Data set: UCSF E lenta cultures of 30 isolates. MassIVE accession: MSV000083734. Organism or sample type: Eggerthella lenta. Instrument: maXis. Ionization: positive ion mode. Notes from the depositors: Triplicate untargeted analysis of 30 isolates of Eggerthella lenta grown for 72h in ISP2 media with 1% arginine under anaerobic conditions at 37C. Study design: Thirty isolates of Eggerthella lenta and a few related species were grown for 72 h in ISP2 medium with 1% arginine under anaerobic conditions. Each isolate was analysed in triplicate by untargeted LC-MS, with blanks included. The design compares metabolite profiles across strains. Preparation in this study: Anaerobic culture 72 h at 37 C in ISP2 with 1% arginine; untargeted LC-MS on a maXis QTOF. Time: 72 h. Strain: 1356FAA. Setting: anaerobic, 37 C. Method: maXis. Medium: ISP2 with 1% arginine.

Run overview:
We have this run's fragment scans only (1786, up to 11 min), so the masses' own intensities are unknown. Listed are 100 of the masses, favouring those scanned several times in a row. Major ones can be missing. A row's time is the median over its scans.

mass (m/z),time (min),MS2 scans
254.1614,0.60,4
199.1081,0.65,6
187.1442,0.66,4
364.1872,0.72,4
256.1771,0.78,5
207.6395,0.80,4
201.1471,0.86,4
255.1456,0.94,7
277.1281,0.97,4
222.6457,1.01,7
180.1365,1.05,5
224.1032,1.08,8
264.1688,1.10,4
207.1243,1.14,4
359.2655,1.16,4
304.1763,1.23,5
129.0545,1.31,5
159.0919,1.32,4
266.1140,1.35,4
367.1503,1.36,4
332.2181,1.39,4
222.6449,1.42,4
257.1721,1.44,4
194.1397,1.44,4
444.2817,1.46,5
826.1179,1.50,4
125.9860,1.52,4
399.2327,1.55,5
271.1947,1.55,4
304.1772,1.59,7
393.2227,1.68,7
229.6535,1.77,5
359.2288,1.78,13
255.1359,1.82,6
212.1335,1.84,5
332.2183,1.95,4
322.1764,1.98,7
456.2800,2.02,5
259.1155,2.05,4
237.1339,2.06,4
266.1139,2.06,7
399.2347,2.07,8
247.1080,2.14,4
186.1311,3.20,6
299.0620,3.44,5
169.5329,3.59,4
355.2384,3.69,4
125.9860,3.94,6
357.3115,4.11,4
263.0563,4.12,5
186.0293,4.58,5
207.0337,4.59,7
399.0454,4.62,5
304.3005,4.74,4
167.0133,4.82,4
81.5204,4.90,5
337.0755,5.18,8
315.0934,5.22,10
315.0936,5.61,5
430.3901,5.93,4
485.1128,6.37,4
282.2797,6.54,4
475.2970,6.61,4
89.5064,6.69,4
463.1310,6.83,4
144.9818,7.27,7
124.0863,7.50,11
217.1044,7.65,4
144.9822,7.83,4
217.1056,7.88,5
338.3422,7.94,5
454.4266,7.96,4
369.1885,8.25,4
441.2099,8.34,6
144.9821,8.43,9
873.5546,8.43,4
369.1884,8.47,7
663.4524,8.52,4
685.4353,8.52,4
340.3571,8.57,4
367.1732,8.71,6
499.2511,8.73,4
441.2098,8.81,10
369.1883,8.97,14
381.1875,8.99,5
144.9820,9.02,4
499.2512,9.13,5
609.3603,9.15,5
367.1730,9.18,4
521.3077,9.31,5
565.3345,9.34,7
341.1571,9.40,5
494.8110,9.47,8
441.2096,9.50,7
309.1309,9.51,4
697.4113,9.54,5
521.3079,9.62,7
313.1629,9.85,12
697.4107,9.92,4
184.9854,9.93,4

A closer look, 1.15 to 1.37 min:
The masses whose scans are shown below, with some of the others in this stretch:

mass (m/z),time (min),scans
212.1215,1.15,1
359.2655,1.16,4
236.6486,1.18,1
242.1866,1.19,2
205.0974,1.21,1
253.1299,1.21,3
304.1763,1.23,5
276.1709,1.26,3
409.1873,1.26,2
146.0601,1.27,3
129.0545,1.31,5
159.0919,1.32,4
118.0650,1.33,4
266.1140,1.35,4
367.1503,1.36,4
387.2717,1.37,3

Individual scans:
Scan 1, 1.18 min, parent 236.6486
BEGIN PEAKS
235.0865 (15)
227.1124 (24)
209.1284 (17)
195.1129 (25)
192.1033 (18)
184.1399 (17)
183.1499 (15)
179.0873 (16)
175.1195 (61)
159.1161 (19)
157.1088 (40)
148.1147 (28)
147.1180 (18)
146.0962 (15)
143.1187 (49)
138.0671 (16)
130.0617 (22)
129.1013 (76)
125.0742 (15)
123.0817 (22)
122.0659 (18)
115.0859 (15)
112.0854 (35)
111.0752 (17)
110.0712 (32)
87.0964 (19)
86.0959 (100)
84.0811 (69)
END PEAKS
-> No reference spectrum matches. Formula: undetermined.

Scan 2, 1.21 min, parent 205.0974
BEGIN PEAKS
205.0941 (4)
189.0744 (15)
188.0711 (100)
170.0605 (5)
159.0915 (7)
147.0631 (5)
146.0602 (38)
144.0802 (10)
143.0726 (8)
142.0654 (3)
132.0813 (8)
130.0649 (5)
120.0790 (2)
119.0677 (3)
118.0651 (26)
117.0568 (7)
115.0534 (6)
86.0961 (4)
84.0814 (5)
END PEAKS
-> [M+H]+ of Tryptophan (C11H12N2O2); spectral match. NC(Cc1c[nH]c2ccccc12)C(=O)O Regioisomers cannot be ruled out by MS2. (Indoles and derivatives).
Peak assignments: 118.0651 = C8H8N+ from *c1c[nH]c2ccccc12; 130.0649 = C9H8N+ indolylmethyl (quinolinium); 132.0813 = C9H10N+ from *Cc1c[nH]c2ccccc12; 142.0654 = C10H8N+ loss of CH5NO2; 144.0802 = C10H10N+ loss of CH3NO2; 146.0602 = C9H8NO+ loss of C2H5NO; 159.0915 = C10H11N2+ tryptophan immonium; 170.0605 = C11H8NO+ loss of H2O + NH3; 188.0711 = C11H10NO2+ loss of NH3

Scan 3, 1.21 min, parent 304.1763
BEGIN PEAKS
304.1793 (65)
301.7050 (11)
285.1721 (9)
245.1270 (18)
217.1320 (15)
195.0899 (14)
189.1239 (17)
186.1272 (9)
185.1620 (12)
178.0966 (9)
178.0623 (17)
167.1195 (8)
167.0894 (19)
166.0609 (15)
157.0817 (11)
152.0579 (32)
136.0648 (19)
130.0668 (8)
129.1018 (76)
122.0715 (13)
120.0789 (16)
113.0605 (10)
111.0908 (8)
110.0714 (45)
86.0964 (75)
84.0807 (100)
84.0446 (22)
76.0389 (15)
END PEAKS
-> [M+H]+ of C15H21N5O2; a weak lead is N=C(N)NCCCC1NC(=O)C(Cc2ccccc2)NC1=O or something close to it. This scan alone may not settle the call.
Peak assignments: 76.0389 = C2H6NO2+; 84.0446 = C4H6NO+; 84.0807 = C5H10N+; 86.0964 = C5H12N+; 110.0714 = C5H8N3+; 113.0605 = C6H9O2+; 122.0715 = C6H8N3+; 129.1018 = C6H13N2O+; 152.0579 = C5H6N5O+; 166.0609 = C7H8N3O2+; 178.0623 = C8H8N3O2+; 186.1272 = C13H16N+; 217.1320 = C11H15N5+•; 245.1270 = C12H15N5O+•; 304.1793 = precursor

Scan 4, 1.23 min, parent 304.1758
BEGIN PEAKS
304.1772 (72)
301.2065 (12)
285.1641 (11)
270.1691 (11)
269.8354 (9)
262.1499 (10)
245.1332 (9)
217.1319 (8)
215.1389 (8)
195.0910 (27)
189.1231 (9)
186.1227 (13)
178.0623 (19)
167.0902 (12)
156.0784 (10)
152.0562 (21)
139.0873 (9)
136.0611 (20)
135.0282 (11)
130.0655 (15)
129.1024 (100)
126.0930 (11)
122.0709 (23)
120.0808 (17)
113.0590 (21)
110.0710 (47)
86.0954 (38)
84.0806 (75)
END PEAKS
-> [M+H]+ of C15H21N5O2; a weak lead is N=C(N)NCCCC1NC(=O)C(Cc2ccccc2)NC1=O or something close to it. This scan alone may not settle the call.
Peak assignments: 84.0806 = C5H10N+; 110.0710 = C5H8N3+; 113.0590 = C6H9O2+; 120.0808 = C8H10N+; 122.0709 = C6H8N3+; 129.1024 = C6H13N2O+; 130.0655 = C9H8N+; 136.0611 = C5H6N5+; 139.0873 = C7H11N2O+; 152.0562 = C5H6N5O+; 178.0623 = C8H8N3O2+; 195.0910 = C13H11N2+; 304.1772 = precursor

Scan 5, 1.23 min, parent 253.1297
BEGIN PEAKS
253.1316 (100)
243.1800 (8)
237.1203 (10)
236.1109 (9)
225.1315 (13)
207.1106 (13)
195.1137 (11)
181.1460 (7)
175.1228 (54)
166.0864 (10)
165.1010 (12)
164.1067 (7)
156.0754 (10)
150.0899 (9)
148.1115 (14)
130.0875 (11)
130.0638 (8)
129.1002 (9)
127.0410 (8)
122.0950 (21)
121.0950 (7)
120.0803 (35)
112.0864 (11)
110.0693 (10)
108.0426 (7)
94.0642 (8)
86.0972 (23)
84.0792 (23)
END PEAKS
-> Likely formula C11H16N4O3 ([M+H]+, ion C11H17N4O3+).

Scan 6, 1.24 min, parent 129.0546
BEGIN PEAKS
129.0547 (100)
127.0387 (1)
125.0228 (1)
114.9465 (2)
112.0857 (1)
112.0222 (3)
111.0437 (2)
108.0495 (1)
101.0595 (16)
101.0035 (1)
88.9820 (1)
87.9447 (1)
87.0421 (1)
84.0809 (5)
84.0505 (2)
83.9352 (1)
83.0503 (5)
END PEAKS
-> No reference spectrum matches. Formula: undetermined. Neutral losses: H2O to 111.0437, CO to 101.0595. Small ions: 83.0503 C5H7O+.

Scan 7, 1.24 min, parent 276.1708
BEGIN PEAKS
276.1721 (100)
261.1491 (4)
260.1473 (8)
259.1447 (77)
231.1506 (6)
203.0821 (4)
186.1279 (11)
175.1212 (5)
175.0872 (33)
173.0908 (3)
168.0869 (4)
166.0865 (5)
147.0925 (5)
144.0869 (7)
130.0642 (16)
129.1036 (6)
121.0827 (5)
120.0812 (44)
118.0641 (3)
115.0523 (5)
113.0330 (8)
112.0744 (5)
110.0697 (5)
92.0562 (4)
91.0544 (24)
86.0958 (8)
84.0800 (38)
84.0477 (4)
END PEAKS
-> Composition C15H22N3O2+; not identified further. Class: Carboxylic acids and derivatives.
Possible structures for C15H21N3O2 [M+H]+ (probability): 3-(4-aminobutyl)-6-benzylpiperazine-2,5-dione, NCCCCC1NC(=O)C(Cc2ccccc2)NC1=O (41%); other (59%)
Peak assignments: 84.0800 = C5H10N+; 86.0958 = C5H12N+; 91.0544 = C7H7+; 120.0812 = C8H10N+; 147.0925 = C9H11N2+; 166.0865 = C9H12NO2+; 175.0872 = C10H11N2O+; 186.1279 = C13H16N+ loss of C2H6N2O2; 203.0821 = C11H11N2O2+ loss of C4H11N; 231.1506 = C14H19N2O+ loss of CH3NO; 259.1447 = C15H19N2O2+ loss of NH3; 276.1721 = precursor

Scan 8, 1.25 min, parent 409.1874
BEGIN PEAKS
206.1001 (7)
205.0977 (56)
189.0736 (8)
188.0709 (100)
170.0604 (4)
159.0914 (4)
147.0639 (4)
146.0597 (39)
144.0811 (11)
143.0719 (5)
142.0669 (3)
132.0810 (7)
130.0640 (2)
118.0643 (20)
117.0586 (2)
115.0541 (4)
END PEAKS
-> Appears at about the same time as scan 2, and the two masses fit one molecule, C11H12N2O2, as [M+H]+ there and [2M+H]+ here. The ion is then C22H25N4O4+.
Peak assignments: 115.0541 = C9H7+; 118.0643 = C8H8N+; 132.0810 = C9H10N+; 144.0811 = C10H10N+; 146.0597 = C9H8NO+; 159.0914 = C10H11N2+; 170.0604 = C11H8NO+; 188.0709 = C11H10NO2+; 205.0977 = C11H13N2O2+

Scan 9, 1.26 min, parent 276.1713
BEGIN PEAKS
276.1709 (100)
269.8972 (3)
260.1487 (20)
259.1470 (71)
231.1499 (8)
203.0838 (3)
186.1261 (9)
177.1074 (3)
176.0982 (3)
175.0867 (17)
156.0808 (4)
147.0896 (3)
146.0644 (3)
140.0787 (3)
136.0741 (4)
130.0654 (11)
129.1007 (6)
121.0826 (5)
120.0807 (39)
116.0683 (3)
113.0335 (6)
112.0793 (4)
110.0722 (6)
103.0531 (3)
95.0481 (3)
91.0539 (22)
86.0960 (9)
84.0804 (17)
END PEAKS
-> Composition C15H22N3O2+; not identified further. Class: Carboxylic acids and derivatives.
Possible structures for C15H21N3O2 [M+H]+ (probability): 3-(4-aminobutyl)-6-benzylpiperazine-2,5-dione, NCCCCC1NC(=O)C(Cc2ccccc2)NC1=O (41%); other (59%)
Peak assignments: 84.0804 = C5H10N+; 86.0960 = C5H12N+; 91.0539 = C7H7+; 110.0722 = C5H8N3+; 120.0807 = C8H10N+; 130.0654 = C9H8N+; 156.0808 = C11H10N+; 175.0867 = C10H11N2O+; 231.1499 = C14H19N2O+ loss of CH3NO; 276.1709 = precursor

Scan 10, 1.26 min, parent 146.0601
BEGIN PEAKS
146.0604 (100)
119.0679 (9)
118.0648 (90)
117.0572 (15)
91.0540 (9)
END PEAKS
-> Composition C9H8NO+; not identified further. May be an in-source fragment.
Peak assignments: 91.0540 = C7H7+ loss of C2HNO; 117.0572 = C8H7N+•; 118.0648 = C8H8N+ loss of CO; 146.0604 = precursor

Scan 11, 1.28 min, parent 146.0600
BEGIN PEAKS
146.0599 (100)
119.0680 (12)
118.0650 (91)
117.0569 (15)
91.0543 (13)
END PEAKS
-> Composition C9H8NO+; not identified further.
Peak assignments: 91.0543 = C7H7+ loss of C2HNO; 117.0569 = C8H7N+•; 118.0650 = C8H8N+ loss of CO; 146.0599 = precursor

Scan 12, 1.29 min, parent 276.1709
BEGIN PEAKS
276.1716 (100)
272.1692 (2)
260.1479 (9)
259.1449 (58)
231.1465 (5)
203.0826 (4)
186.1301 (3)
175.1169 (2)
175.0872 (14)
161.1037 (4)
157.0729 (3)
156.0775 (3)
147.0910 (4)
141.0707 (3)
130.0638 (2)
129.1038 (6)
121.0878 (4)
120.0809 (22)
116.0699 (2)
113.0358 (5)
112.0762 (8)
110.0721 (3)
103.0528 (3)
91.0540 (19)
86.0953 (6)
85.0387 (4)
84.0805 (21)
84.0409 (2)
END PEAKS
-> Composition C15H22N3O2+; not identified further. Class: Carboxylic acids and derivatives.
Possible structures for C15H21N3O2 [M+H]+ (probability): 3-(4-aminobutyl)-6-benzylpiperazine-2,5-dione, NCCCCC1NC(=O)C(Cc2ccccc2)NC1=O (41%); other (59%)
Peak assignments: 84.0805 = C5H10N+; 91.0540 = C7H7+; 110.0721 = C5H8N3+; 112.0762 = C6H10NO+; 113.0358 = C4H5N2O2+; 120.0809 = C8H10N+; 141.0707 = C11H9+; 147.0910 = C9H11N2+; 156.0775 = C6H10N3O2+; 175.0872 = C10H11N2O+; 203.0826 = C11H11N2O2+ loss of C4H11N; 259.1449 = C15H19N2O2+ loss of NH3; 276.1716 = precursor

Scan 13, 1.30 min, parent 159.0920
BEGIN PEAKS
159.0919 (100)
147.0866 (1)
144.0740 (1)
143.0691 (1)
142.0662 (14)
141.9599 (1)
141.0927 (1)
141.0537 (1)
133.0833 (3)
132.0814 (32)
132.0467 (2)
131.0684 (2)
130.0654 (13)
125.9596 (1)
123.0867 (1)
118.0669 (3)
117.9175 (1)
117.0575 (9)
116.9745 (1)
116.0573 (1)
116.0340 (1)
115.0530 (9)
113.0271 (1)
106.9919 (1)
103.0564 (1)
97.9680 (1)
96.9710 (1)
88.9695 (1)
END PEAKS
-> Likely formula C10H10N2 ([M+H]+, ion C10H11N2+). Class: Indoles and derivatives.
Possible structures for C10H10N2 [M+H]+ (probability): 1,2,3,4-tetrahydropyrrolo[2,3-b]indole, c1ccc2c3c([nH]c2c1)NCC3 (39%); 3-(aziridin-2-yl)-1H-indole, c1ccc2c(C3CN3)c[nH]c2c1 (10%); 2-(1H-indol-3-yl)ethanimine, N=CCc1c[nH]c2ccccc12 (6%); other (45%)
Peak assignments: 117.0575 = C8H7N+•; 130.0654 = C9H8N+ loss of CH3N; 132.0814 = C9H10N+ loss of HCN; 142.0662 = C10H8N+ loss of NH3; 159.0919 = precursor

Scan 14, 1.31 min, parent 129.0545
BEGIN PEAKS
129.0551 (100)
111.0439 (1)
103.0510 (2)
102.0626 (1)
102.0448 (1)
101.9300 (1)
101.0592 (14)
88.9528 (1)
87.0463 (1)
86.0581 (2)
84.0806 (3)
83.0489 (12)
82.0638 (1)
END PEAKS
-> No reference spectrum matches. Formula: undetermined. Neutral losses: CO to 101.0592, CH2O2 to 83.0489.

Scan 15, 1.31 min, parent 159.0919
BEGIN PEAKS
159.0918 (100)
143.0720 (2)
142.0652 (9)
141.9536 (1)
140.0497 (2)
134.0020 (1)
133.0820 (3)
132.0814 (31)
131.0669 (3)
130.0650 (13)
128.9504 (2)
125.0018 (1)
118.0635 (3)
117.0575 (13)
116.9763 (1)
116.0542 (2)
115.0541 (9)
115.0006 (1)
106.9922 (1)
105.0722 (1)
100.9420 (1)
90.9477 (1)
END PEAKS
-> Likely formula C10H10N2 ([M+H]+, ion C10H11N2+). Class: Indoles and derivatives.
Possible structures for C10H10N2 [M+H]+ (probability): 1,2,3,4-tetrahydropyrrolo[2,3-b]indole, c1ccc2c3c([nH]c2c1)NCC3 (39%); 3-(aziridin-2-yl)-1H-indole, c1ccc2c(C3CN3)c[nH]c2c1 (10%); 2-(1H-indol-3-yl)ethanimine, N=CCc1c[nH]c2ccccc12 (6%); other (45%)
Peak assignments: 115.0541 = C9H7+ loss of CH4N2; 117.0575 = C8H7N+•; 130.0650 = C9H8N+ loss of CH3N; 132.0814 = C9H10N+ loss of HCN; 142.0652 = C10H8N+ loss of NH3; 159.0918 = precursor

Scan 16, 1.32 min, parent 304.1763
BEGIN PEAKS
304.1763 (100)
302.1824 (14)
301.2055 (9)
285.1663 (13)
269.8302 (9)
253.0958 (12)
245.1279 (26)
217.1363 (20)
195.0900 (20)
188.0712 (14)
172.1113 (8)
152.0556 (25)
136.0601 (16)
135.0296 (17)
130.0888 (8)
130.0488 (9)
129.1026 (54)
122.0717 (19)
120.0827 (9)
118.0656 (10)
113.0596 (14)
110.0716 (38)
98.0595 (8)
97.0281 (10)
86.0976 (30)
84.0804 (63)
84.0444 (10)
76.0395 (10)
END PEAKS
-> [M+H]+ of C15H21N5O2; a weak lead is N=C(N)NCCCC1NC(=O)C(Cc2ccccc2)NC1=O or something close to it. This scan alone may not settle the call.
Peak assignments: 76.0395 = C2H6NO2+; 84.0444 = C4H6NO+; 84.0804 = C5H10N+; 86.0976 = C5H12N+; 97.0281 = C5H5O2+; 98.0595 = C5H8NO+; 110.0716 = C5H8N3+; 113.0596 = C6H9O2+; 118.0656 = C8H8N+; 122.0717 = C6H8N3+; 129.1026 = C6H13N2O+; 135.0296 = C5H3N4O+; 188.0712 = C11H10NO2+; 245.1279 = C14H17N2O2+ loss of CH5N3; 304.1763 = precursor

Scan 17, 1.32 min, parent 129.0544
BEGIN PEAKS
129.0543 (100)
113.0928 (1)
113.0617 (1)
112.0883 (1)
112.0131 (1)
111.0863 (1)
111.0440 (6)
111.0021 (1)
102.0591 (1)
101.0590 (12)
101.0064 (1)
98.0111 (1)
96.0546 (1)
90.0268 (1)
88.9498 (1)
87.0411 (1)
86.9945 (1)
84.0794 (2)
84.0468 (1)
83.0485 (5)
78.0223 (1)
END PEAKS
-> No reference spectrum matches. Formula: undetermined. Neutral losses: H2O to 111.0440, CO to 101.0590, CH2O2 to 83.0485.

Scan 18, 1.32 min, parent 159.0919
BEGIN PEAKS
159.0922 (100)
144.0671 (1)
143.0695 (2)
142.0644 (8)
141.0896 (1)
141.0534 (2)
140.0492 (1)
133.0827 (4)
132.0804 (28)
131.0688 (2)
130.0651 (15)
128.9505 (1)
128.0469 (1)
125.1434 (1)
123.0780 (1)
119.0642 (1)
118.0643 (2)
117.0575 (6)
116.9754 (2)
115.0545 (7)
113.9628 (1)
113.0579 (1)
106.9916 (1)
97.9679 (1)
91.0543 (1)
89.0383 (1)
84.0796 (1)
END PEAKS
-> Likely formula C10H10N2 ([M+H]+, ion C10H11N2+). Class: Indoles and derivatives.
Possible structures for C10H10N2 [M+H]+ (probability): 1,2,3,4-tetrahydropyrrolo[2,3-b]indole, c1ccc2c3c([nH]c2c1)NCC3 (39%); 3-(aziridin-2-yl)-1H-indole, c1ccc2c(C3CN3)c[nH]c2c1 (10%); 2-(1H-indol-3-yl)ethanimine, N=CCc1c[nH]c2ccccc12 (6%); other (45%)
Peak assignments: 115.0545 = C9H7+ loss of CH4N2; 117.0575 = C8H7N+•; 130.0651 = C9H8N+ loss of CH3N; 132.0804 = C9H10N+ loss of HCN; 142.0644 = C10H8N+ loss of NH3; 159.0922 = precursor

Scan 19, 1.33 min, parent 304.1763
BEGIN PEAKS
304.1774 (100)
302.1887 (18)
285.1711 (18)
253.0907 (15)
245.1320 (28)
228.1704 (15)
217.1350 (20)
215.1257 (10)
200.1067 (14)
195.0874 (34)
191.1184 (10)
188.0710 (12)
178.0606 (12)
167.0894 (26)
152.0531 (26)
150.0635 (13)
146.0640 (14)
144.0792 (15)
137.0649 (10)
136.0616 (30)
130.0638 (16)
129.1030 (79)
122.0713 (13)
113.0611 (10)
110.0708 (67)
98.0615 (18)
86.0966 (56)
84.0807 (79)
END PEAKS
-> [M+H]+ of C15H21N5O2; a weak lead is N=C(N)NCCCC1NC(=O)C(Cc2ccccc2)NC1=O or something close to it. This scan alone may not settle the call.
Peak assignments: 84.0807 = C5H10N+; 86.0966 = C5H12N+; 110.0708 = C5H8N3+; 122.0713 = C6H8N3+; 129.1030 = C6H13N2O+; 136.0616 = C5H6N5+; 178.0606 = C8H8N3O2+; 188.0710 = C11H10NO2+; 191.1184 = C11H15N2O+; 195.0874 = C8H11N4O2+; 200.1067 = C13H14NO+; 217.1350 = C13H17N2O+ loss of C2H5N3O; 304.1774 = precursor

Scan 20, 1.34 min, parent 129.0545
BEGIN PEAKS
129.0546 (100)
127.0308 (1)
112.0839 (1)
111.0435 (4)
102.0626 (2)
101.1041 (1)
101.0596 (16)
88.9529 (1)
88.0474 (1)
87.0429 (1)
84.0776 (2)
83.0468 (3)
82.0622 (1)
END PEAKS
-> Likely formula C6H8O3 ([M+H]+, ion C6H9O3+). This scan alone may not settle the call.
Possible structures (probability): Sotolon, CC1=C(O)C(=O)OC1C as [M+H]+ (5%); adipic acid, O=C(O)CCCCC(=O)O as [M+H-H2O]+ (4%); 2,3-dihydroxy-4-methylcyclopent-2-en-1-one, CC1CC(=O)C(O)=C1O as [M+H]+ (3%); other (88%)
Peak assignments: 101.0596 = C5H9O2+ loss of CO; 111.0435 = C6H7O2+ loss of H2O; 129.0546 = precursor

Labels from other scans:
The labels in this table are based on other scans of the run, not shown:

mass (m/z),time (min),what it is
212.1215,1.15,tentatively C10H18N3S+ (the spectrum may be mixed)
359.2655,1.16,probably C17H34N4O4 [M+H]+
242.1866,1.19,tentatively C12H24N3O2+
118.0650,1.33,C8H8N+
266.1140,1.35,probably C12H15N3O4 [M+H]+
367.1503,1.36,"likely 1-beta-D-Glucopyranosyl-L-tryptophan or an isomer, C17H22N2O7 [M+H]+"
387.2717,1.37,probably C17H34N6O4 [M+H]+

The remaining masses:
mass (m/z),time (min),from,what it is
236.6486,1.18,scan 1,unassigned
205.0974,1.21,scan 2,"putatively Tryptophan, C11H12N2O2 [M+H]+"
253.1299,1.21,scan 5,probably C11H16N4O3 [M+H]+
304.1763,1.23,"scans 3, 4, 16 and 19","tentatively N=C(N)NCCCC1NC(=O)C(Cc2ccccc2)NC1=O or an isomer, C15H21N5O2 [M+H]+"
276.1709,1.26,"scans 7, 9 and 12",C15H22N3O2+
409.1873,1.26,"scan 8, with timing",probably [2M+H]+ of the molecule that gives 205.0974 (putatively Tryptophan)
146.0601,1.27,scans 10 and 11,C9H8NO+
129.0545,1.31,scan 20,probably C6H8O3 [M+H]+
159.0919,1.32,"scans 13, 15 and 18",probably C10H10N2 [M+H]+

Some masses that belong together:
- At 1.21 min, 2 masses probably come from one molecule, putatively Tryptophan (C11H12N2O2): 205.0974 [M+H]+ and 409.1873 [2M+H]+.